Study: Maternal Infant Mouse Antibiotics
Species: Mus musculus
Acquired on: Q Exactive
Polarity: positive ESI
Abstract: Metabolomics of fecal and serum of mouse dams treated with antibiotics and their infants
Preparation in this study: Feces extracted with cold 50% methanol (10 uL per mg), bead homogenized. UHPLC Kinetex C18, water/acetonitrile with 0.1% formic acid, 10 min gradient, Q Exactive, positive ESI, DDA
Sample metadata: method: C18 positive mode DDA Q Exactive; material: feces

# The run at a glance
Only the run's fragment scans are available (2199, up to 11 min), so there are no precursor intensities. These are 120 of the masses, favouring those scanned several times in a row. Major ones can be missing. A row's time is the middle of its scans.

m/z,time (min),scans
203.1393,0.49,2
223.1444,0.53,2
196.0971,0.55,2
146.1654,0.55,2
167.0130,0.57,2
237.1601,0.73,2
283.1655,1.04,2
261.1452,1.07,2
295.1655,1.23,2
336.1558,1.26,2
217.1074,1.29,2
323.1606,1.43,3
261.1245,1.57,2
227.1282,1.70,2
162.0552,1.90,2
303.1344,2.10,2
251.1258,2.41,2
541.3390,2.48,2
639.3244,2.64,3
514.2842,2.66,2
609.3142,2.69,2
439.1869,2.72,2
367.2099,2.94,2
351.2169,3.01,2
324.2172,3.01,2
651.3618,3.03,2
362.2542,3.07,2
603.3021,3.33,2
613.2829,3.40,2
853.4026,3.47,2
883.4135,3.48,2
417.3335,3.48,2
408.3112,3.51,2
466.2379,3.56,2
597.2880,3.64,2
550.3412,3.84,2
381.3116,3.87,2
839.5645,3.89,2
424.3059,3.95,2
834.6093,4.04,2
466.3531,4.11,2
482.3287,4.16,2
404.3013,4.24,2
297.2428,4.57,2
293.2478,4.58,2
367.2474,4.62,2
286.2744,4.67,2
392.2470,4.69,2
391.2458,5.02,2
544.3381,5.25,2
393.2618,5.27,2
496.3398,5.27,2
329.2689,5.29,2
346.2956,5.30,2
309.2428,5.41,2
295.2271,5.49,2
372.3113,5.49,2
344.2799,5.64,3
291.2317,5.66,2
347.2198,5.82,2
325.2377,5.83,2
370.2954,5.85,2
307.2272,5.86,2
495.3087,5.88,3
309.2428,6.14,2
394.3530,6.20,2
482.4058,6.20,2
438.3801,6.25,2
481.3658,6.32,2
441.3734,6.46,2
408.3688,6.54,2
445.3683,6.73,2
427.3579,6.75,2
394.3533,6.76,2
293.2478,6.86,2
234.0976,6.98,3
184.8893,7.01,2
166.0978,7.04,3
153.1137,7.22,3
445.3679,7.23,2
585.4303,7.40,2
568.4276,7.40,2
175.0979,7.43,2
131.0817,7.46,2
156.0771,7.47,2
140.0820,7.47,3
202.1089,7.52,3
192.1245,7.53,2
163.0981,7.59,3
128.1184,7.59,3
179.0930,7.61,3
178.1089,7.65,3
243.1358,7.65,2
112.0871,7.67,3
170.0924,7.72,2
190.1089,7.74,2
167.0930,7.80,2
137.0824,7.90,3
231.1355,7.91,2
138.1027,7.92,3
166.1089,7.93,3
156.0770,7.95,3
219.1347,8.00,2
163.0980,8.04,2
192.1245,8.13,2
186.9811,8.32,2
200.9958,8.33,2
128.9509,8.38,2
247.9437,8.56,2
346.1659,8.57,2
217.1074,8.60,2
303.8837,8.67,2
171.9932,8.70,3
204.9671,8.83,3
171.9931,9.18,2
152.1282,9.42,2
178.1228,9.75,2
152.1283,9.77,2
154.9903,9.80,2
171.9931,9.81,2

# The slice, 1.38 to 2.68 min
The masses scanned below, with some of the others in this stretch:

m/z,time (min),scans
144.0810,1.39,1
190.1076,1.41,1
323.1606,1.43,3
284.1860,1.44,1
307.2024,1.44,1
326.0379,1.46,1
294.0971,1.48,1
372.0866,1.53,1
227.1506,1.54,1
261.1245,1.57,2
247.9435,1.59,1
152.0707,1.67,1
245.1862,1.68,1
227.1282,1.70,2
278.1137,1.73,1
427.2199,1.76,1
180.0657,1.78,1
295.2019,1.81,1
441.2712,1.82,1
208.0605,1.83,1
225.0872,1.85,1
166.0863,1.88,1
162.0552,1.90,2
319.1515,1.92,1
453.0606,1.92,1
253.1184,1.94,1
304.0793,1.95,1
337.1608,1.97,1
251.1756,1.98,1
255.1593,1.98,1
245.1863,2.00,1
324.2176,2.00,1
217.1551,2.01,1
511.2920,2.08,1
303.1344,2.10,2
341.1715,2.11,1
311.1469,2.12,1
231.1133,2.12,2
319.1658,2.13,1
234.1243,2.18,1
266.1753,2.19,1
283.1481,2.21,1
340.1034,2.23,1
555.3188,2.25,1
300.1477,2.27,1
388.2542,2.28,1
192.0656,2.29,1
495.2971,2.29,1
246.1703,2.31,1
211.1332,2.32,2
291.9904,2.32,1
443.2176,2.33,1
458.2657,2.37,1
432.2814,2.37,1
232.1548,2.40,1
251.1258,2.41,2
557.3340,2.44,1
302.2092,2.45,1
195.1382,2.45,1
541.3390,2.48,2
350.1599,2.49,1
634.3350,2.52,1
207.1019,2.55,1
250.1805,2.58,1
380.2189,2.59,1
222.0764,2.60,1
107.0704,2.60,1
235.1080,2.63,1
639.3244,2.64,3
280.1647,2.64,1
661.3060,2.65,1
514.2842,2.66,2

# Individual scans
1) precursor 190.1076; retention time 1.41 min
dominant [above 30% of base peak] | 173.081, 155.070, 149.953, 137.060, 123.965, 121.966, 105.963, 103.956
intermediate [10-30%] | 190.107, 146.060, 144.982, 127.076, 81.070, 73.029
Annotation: Best ion formula, uncertain: C8H16NO4+. Much of the strong signal is not assigned to this ion.

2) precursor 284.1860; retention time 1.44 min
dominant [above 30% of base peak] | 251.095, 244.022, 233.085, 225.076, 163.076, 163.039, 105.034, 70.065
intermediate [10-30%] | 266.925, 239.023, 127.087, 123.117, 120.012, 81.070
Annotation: Best ion formula, uncertain: C15H26NO4+. Much of the strong signal is not assigned to this ion.

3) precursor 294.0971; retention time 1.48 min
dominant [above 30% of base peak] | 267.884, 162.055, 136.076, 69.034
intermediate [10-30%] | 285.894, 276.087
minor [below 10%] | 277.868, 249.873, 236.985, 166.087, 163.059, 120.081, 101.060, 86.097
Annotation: Ion C14H16NO6+, likely [M+H]+ of C14H15NO6; structure open. Estimated probability 0.70.
Peak formulas, by exact mass: 276.087 C14H14NO5+ loss of H2O; 166.087 C9H12NO2+ loss of C5H4O4; 162.055 C9H8NO2+ loss of C5H8O4; 136.076 C8H10NO+ loss of C6H6O5; 120.081 C8H10N+ loss of C6H6O6; 101.060 C5H9O2+ loss of C9H7NO4; 69.034 C4H5O+

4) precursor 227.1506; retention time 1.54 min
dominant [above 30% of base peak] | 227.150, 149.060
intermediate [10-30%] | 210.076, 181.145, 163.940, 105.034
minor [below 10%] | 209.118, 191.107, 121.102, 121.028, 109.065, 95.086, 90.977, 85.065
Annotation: Best ion formula, uncertain: C10H19N4O2+. This spectrum alone may not be enough to confirm it. Much of the strong signal is not assigned to this ion.

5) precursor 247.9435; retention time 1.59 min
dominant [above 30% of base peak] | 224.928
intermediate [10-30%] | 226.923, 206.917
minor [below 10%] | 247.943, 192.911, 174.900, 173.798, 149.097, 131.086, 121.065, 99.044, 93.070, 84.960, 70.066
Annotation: Reads as inorganic or metal-containing ion. Estimated probability 0.80.

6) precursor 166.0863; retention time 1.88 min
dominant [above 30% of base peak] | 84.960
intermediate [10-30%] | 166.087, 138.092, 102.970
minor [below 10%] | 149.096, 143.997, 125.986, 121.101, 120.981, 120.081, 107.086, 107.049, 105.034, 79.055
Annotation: Ion formula C9H12NO2+; adduct and structure open. Much of the strong signal is not assigned to this ion.

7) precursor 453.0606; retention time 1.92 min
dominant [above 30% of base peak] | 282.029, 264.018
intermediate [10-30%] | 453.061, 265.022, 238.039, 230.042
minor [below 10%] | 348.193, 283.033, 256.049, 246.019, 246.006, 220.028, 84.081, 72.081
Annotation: Ranked ion formulas (unconfirmed): C18H17N2O10S+ 0.71. If right, neutral C18H16N2O10S, [M+H]+. Under C18H17N2O10S+: assigned product ions: 282.029 C8H12NO8S+, 264.018 C8H10NO7S+, 220.028 C7H10NO5S+.

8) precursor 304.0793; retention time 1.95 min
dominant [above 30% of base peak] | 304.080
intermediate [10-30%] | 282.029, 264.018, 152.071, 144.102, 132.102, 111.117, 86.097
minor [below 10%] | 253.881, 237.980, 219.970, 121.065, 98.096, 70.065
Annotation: Best ion formula, uncertain: C13H15NNaO6+. This ion alone may not settle the call.

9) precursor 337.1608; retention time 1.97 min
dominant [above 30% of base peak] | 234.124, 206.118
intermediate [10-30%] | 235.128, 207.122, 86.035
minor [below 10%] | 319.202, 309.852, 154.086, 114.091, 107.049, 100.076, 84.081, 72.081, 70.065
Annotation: Fragments with one fitting formula: 154.086 C8H12NO2+, 100.076 C5H10NO+, 84.081 C5H10N+, 70.065 C4H8N+.

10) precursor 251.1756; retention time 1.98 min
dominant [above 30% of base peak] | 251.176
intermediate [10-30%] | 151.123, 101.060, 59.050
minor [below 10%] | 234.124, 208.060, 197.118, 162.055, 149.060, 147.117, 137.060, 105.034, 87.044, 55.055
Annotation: Best ion formula, uncertain: C14H23N2O2+. Estimated probability 0.55.
Peak formulas, by exact mass: 251.176 C14H23N2O2+ precursor; 151.123 C9H15N2+ loss of C5H8O2; 149.060 C9H9O2+ loss of C5H14N2; 147.117 C11H15+ loss of C3H8N2O2; 137.060 C8H9O2+ loss of C6H14N2; 105.034 C7H5O+ loss of C7H18N2O; 101.060 C5H9O2+ loss of C9H14N2; 87.044 C4H7O2+ loss of C10H16N2; 59.050 C3H7O+ loss of C11H16N2O; 55.055 C4H7+ loss of C10H16N2O2

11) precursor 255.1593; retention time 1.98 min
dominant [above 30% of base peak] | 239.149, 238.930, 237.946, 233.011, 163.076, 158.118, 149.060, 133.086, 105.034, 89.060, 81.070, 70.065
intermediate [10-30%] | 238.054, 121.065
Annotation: Fragments with one fitting formula: 133.086 C6H13O3+, 121.065 C8H9O+, 89.060 C4H9O2+, 81.070 C6H9+, 70.065 C4H8N+. Commonly read as 133.086 (polyethylene glycol unit), 89.060 (polyethylene glycol unit), 70.065 (proline immonium), though other structures fit.

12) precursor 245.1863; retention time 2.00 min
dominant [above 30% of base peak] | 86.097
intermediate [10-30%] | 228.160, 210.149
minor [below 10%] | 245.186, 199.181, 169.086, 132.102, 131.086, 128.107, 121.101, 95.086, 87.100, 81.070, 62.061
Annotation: Ion C12H25N2O3+, likely [M+H]+ of C12H24N2O3; structure open. Estimated probability 0.80. Likely class: Carboxylic acids and derivatives. This scan alone may not settle the call.
Peak formulas, by exact mass: 245.186 C12H25N2O3+ precursor; 228.160 C12H22NO3+ loss of NH3; 210.149 C12H20NO2+ loss of H2O + NH3; 199.181 C11H23N2O+ loss of CH2O2; 132.102 C6H14NO2+ loss of C6H11NO; 128.107 C7H14NO+ loss of C5H11NO2; 86.097 C5H12N+ loss of C7H13NO3

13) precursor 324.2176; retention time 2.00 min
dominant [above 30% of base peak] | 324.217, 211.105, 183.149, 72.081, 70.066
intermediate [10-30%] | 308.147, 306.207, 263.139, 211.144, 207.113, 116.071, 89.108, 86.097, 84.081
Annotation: Best ion formula, uncertain: C18H30NO4+. Estimated probability 0.69.
Peak formulas, by exact mass: 324.217 C18H30NO4+ precursor; 306.207 C18H28NO3+ loss of H2O; 116.071 C5H10NO2+; 86.097 C5H12N+; 84.081 C5H10N+; 72.081 C4H10N+; 70.066 C4H8N+

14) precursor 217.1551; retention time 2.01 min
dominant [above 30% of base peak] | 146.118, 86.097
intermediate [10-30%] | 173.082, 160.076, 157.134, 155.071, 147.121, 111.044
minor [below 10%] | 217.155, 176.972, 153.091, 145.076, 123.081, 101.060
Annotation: Ion C10H21N2O3+, likely [M+H]+ of C10H20N2O3; structure open. Estimated probability 0.77.
Peak formulas, by exact mass: 217.155 C10H21N2O3+ precursor; 157.134 C8H17N2O+ loss of C2H4O2; 153.091 C9H13O2+; 146.118 C7H16NO2+ loss of C3H5NO; 123.081 C8H11O+; 111.044 C6H7O2+; 101.060 C5H9O2+ loss of C5H12N2O; 86.097 C5H12N+ loss of C5H9NO3

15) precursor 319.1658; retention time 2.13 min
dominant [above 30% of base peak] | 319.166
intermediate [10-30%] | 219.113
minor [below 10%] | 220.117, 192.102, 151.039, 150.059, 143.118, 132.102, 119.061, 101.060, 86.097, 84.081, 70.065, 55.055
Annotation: Best ion formula, uncertain: C17H23N2O4+. Estimated probability 0.50.
Peak formulas, by exact mass: 319.166 C17H23N2O4+ precursor; 219.113 C12H15N2O2+ loss of C5H8O2; 192.102 C11H14NO2+ loss of C6H9NO2; 151.039 C8H7O3+ loss of C9H16N2O; 143.118 C7H15N2O+ loss of C10H8O3; 132.102 C6H14NO2+ loss of C11H9NO2; 119.061 C7H7N2+; 101.060 C5H9O2+; 86.097 C5H12N+; 84.081 C5H10N+; 70.065 C4H8N+; 55.055 C4H7+
Possible structures for C17H23N2O4 [M]+ (probability): 0.15 O=C(O)CCCCn1c[n+](CCCCC(=O)O)c2ccccc21 (in silico); 0.85 not listed

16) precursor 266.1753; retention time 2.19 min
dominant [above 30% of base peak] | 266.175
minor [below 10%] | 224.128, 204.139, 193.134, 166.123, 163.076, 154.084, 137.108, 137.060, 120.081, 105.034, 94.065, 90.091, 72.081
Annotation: Ion C15H24NO3+, likely [M+H]+ of C15H23NO3; structure open. Estimated probability 0.86.
Peak formulas, by exact mass: 266.175 C15H24NO3+ precursor; 224.128 C12H18NO3+ loss of C3H6; 204.139 C13H18NO+ loss of C2H6O2; 166.123 C10H16NO+ loss of C5H8O2; 163.076 C10H11O2+ loss of C5H13NO; 137.060 C8H9O2+ loss of C7H15NO; 120.081 C8H10N+ loss of C7H14O3; 105.034 C7H5O+ loss of C8H19NO2; 94.065 C6H8N+ loss of C9H16O3; 90.091 C4H12NO+ loss of C11H12O2; 72.081 C4H10N+ loss of C11H14O3

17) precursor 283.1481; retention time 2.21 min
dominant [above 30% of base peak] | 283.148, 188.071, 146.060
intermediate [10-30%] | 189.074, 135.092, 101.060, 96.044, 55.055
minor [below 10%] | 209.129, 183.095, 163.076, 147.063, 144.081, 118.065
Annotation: Fragments with one fitting formula: 135.092 C8H11N2+, 101.060 C5H9O2+, 96.044 C5H6NO+, 55.055 C4H7+.

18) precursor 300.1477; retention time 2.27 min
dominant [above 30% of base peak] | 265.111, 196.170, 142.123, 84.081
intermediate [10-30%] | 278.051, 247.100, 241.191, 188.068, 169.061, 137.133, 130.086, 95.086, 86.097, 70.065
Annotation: Best ion formula, uncertain: C11H26NO6S+. This scan alone may not settle the call. Estimated probability 0.72.
Peak formulas, by exact mass: 265.111 C11H21O5S+ loss of H2O + NH3; 247.100 C11H19O4S+ loss of 2 H2O + NH3; 137.133 C10H17+; 95.086 C7H11+

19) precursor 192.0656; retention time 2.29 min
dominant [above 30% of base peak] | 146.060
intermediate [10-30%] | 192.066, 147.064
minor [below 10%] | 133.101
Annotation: Tentatively 5-hydroxyindole-3-acetic acid, O=C(O)Cc1c[nH]c2ccc(O)cc12 (C10H9NO3, [M+H]+). Estimated probability 0.56.
Peak formulas, by exact mass: 192.066 C10H10NO3+ precursor; 146.060 C9H8NO+ loss of CH2O2
Possible structures for C10H9NO3 [M+H]+ (probability): 0.56 5-hydroxyindole-3-acetic acid, O=C(O)Cc1c[nH]c2ccc(O)cc12; 0.07 (2-oxo-2,3-dihydro-1H-indol-3-yl)acetic acid, O=C(O)CC1C(O)=Nc2ccccc21; 0.37 not listed

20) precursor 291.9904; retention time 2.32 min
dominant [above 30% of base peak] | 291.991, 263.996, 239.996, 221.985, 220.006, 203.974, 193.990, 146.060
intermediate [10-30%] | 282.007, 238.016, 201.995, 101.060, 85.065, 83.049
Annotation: Reads as iron adduct ion (FeC11H10NO5+). Estimated probability 0.69.

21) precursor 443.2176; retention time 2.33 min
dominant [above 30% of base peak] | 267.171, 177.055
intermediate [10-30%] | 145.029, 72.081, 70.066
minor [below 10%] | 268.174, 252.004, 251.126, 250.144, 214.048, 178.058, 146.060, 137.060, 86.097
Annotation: Ion formula C24H31N2O6+; adduct and structure open. Estimated probability 0.98. Likely class: Cinnamic acids and derivatives.
Peak formulas, by exact mass: 267.171 C14H23N2O3+ loss of C10H8O3; 250.144 C14H20NO3+ loss of C10H11NO3; 177.055 C10H9O3+; 146.060 C9H8NO+; 145.029 C9H5O2+; 86.097 C5H12N+; 72.081 C4H10N+; 70.066 C4H8N+

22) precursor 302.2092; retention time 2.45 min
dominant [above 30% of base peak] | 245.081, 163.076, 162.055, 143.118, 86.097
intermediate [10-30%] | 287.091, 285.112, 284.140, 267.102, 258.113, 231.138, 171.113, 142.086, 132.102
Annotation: Fragments with one fitting formula: 171.113 C8H15N2O2+, 143.118 C7H15N2O+, 142.086 C7H12NO2+, 132.102 C6H14NO2+, 86.097 C5H12N+. Commonly read as 86.097 (leucine or isoleucine immonium), though other structures fit.

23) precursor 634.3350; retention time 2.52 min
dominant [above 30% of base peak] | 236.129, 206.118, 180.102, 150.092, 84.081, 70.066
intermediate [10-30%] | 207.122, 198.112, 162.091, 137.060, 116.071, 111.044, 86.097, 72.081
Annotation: Fragments with one fitting formula: 150.092 C9H12NO+, 137.060 C8H9O2+, 116.071 C5H10NO2+, 111.044 C6H7O2+, 86.097 C5H12N+, 84.081 C5H10N+, 72.081 C4H10N+, 70.066 C4H8N+. Commonly read as 84.081 (lysine or pipecolate immonium), 70.066 (proline immonium), though other structures fit.

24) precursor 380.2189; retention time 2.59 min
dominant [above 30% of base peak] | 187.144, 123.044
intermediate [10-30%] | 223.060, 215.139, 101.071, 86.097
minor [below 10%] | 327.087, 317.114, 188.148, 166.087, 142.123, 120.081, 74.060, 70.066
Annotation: Tentatively Thr-Ile-Phe, CCC(C)C(NC(=O)C(N)C(C)O)C(=O)NC(Cc1ccccc1)C(=O)O or a related isomer (C19H29N3O5, [M+H]+). Estimated probability 0.52. Likely class: Polypeptides.
Peak formulas, by exact mass: 223.060 C11H11O5+ loss of C8H19N3; 215.139 C10H19N2O3+ loss of C9H11NO2; 187.144 C9H19N2O2+ loss of C10H11NO3; 166.087 C9H12NO2+; 142.123 C8H16NO+; 123.044 C7H7O2+; 120.081 C8H10N+; 101.071 C4H9N2O+; 86.097 C5H12N+; 74.060 C3H8NO+; 70.066 C4H8N+
Possible structures for C19H29N3O5 [M+H]+ (probability): 0.44 Thr-Ile-Phe, CCC(C)C(NC(=O)C(N)C(C)O)C(=O)NC(Cc1ccccc1)C(=O)O; 0.07 Thr-Leu-Phe, CC(C)CC(NC(=O)C(N)C(C)O)C(=O)NC(Cc1ccccc1)C(=O)O; 0.49 not listed

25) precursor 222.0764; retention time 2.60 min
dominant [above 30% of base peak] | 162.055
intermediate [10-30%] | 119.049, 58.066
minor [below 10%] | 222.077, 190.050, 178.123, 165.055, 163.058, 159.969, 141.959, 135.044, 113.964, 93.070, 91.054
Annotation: Ion C11H12NO4+, likely [M+H]+ of C11H11NO4; structure open. Estimated probability 0.83.
Peak formulas, by exact mass: 222.077 C11H12NO4+ precursor; 190.050 C10H8NO3+ loss of CH4O; 165.055 C9H9O3+ loss of C2H3NO; 162.055 C9H8NO2+ loss of C2H4O2; 119.049 C8H7O+ loss of C3H5NO3; 58.066 C3H8N+ loss of C8H4O4

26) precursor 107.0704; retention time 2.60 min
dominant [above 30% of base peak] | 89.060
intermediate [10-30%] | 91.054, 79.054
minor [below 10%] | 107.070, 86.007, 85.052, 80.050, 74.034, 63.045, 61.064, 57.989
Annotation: Ion C4H11O3+, likely [M+H]+ of C4H10O3; structure open. This scan alone may not settle the call. Estimated probability 0.93.
Peak formulas, by exact mass: 107.070 C4H11O3+ precursor; 89.060 C4H9O2+ loss of H2O; 63.045 C2H7O2+ loss of C2H4O
Possible structures for C4H10O3 [M+H]+ (probability): 0.35 Diethylene glycol, OCCOCCO; 0.65 not listed

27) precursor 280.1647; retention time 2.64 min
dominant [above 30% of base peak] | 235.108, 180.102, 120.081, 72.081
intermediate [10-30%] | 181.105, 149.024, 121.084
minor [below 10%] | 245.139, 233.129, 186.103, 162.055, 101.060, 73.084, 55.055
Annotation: Mass differences fit C2H7N to 235.108. Fragments with one fitting formula: 120.081 C8H10N+, 101.060 C5H9O2+, 72.081 C4H10N+, 55.055 C4H7+. Commonly read as 120.081 (phenylalanine immonium), though other structures fit.

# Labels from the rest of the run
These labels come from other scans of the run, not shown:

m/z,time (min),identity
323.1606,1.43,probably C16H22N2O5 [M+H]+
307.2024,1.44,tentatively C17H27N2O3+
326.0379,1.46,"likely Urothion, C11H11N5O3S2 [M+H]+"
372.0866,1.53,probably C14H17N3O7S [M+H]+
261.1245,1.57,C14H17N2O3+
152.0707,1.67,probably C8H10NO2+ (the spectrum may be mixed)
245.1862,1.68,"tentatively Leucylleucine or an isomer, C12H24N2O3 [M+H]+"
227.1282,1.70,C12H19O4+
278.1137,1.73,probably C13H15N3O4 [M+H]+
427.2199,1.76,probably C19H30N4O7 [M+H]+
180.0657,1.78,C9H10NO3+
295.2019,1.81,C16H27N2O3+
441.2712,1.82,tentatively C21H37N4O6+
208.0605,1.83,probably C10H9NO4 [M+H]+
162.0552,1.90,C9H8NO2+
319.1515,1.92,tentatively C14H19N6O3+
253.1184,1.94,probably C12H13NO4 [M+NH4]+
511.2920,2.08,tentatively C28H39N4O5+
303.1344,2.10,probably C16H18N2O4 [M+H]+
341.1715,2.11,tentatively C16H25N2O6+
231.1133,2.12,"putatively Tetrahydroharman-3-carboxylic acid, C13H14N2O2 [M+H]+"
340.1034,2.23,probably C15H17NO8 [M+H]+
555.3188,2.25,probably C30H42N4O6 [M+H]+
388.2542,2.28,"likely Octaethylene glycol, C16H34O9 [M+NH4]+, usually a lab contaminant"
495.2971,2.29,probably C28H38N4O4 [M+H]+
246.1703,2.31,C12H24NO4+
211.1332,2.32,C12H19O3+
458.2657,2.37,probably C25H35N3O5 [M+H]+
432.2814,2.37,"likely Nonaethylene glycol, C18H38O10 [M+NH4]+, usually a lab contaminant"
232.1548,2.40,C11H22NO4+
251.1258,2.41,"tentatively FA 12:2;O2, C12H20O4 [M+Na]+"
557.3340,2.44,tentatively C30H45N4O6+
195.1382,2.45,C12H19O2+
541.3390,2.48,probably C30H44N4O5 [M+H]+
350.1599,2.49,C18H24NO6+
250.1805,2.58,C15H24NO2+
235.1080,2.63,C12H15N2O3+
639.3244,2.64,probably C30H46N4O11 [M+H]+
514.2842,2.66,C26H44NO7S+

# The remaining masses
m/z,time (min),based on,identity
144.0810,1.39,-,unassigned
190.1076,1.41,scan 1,tentatively C8H16NO4+ (the spectrum may be mixed)
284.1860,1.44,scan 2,tentatively C15H26NO4+ (the spectrum may be mixed)
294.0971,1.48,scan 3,probably C14H15NO6 [M+H]+
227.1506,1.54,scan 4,tentatively C10H19N4O2+ (the spectrum may be mixed)
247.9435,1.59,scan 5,probably an inorganic or metal-containing ion
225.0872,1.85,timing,probably [M+NH4]+ of the molecule that gives 208.0605 (C10H9NO4)
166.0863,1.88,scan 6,probably C9H12NO2+ (the spectrum may be mixed)
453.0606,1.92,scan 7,unassigned
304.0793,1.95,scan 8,tentatively C13H15NNaO6+
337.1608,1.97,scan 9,unassigned
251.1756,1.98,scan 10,tentatively C14H23N2O2+
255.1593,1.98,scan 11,unassigned
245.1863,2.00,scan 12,probably C12H24N2O3 [M+H]+
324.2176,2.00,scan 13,tentatively C18H30NO4+
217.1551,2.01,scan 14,probably C10H20N2O3 [M+H]+
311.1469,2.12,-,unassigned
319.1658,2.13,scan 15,tentatively C17H23N2O4+
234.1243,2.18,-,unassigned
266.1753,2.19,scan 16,probably C15H23NO3 [M+H]+
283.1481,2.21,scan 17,unassigned
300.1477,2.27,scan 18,tentatively C11H26NO6S+
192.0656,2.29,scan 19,"tentatively 5-hydroxyindole-3-acetic acid, C10H9NO3 [M+H]+"
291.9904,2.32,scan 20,probably an iron adduct ion
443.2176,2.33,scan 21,C24H31N2O6+
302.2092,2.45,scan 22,unassigned
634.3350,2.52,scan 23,unassigned
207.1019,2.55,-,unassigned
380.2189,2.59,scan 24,"tentatively Thr-Ile-Phe or an isomer, C19H29N3O5 [M+H]+"
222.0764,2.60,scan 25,probably C11H11NO4 [M+H]+
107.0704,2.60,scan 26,probably C4H10O3 [M+H]+
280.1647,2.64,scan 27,unassigned
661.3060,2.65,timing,probably [M+Na]+ of the molecule that gives 639.3244 (C30H46N4O11)

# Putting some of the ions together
- At 1.83 min, 2 masses probably come from one molecule, C10H9NO4: 208.0605 [M+H]+ and 225.0872 [M+NH4]+.
- At 2.64 min, 2 masses probably come from one molecule, C30H46N4O11: 639.3244 [M+H]+ and 661.3060 [M+Na]+.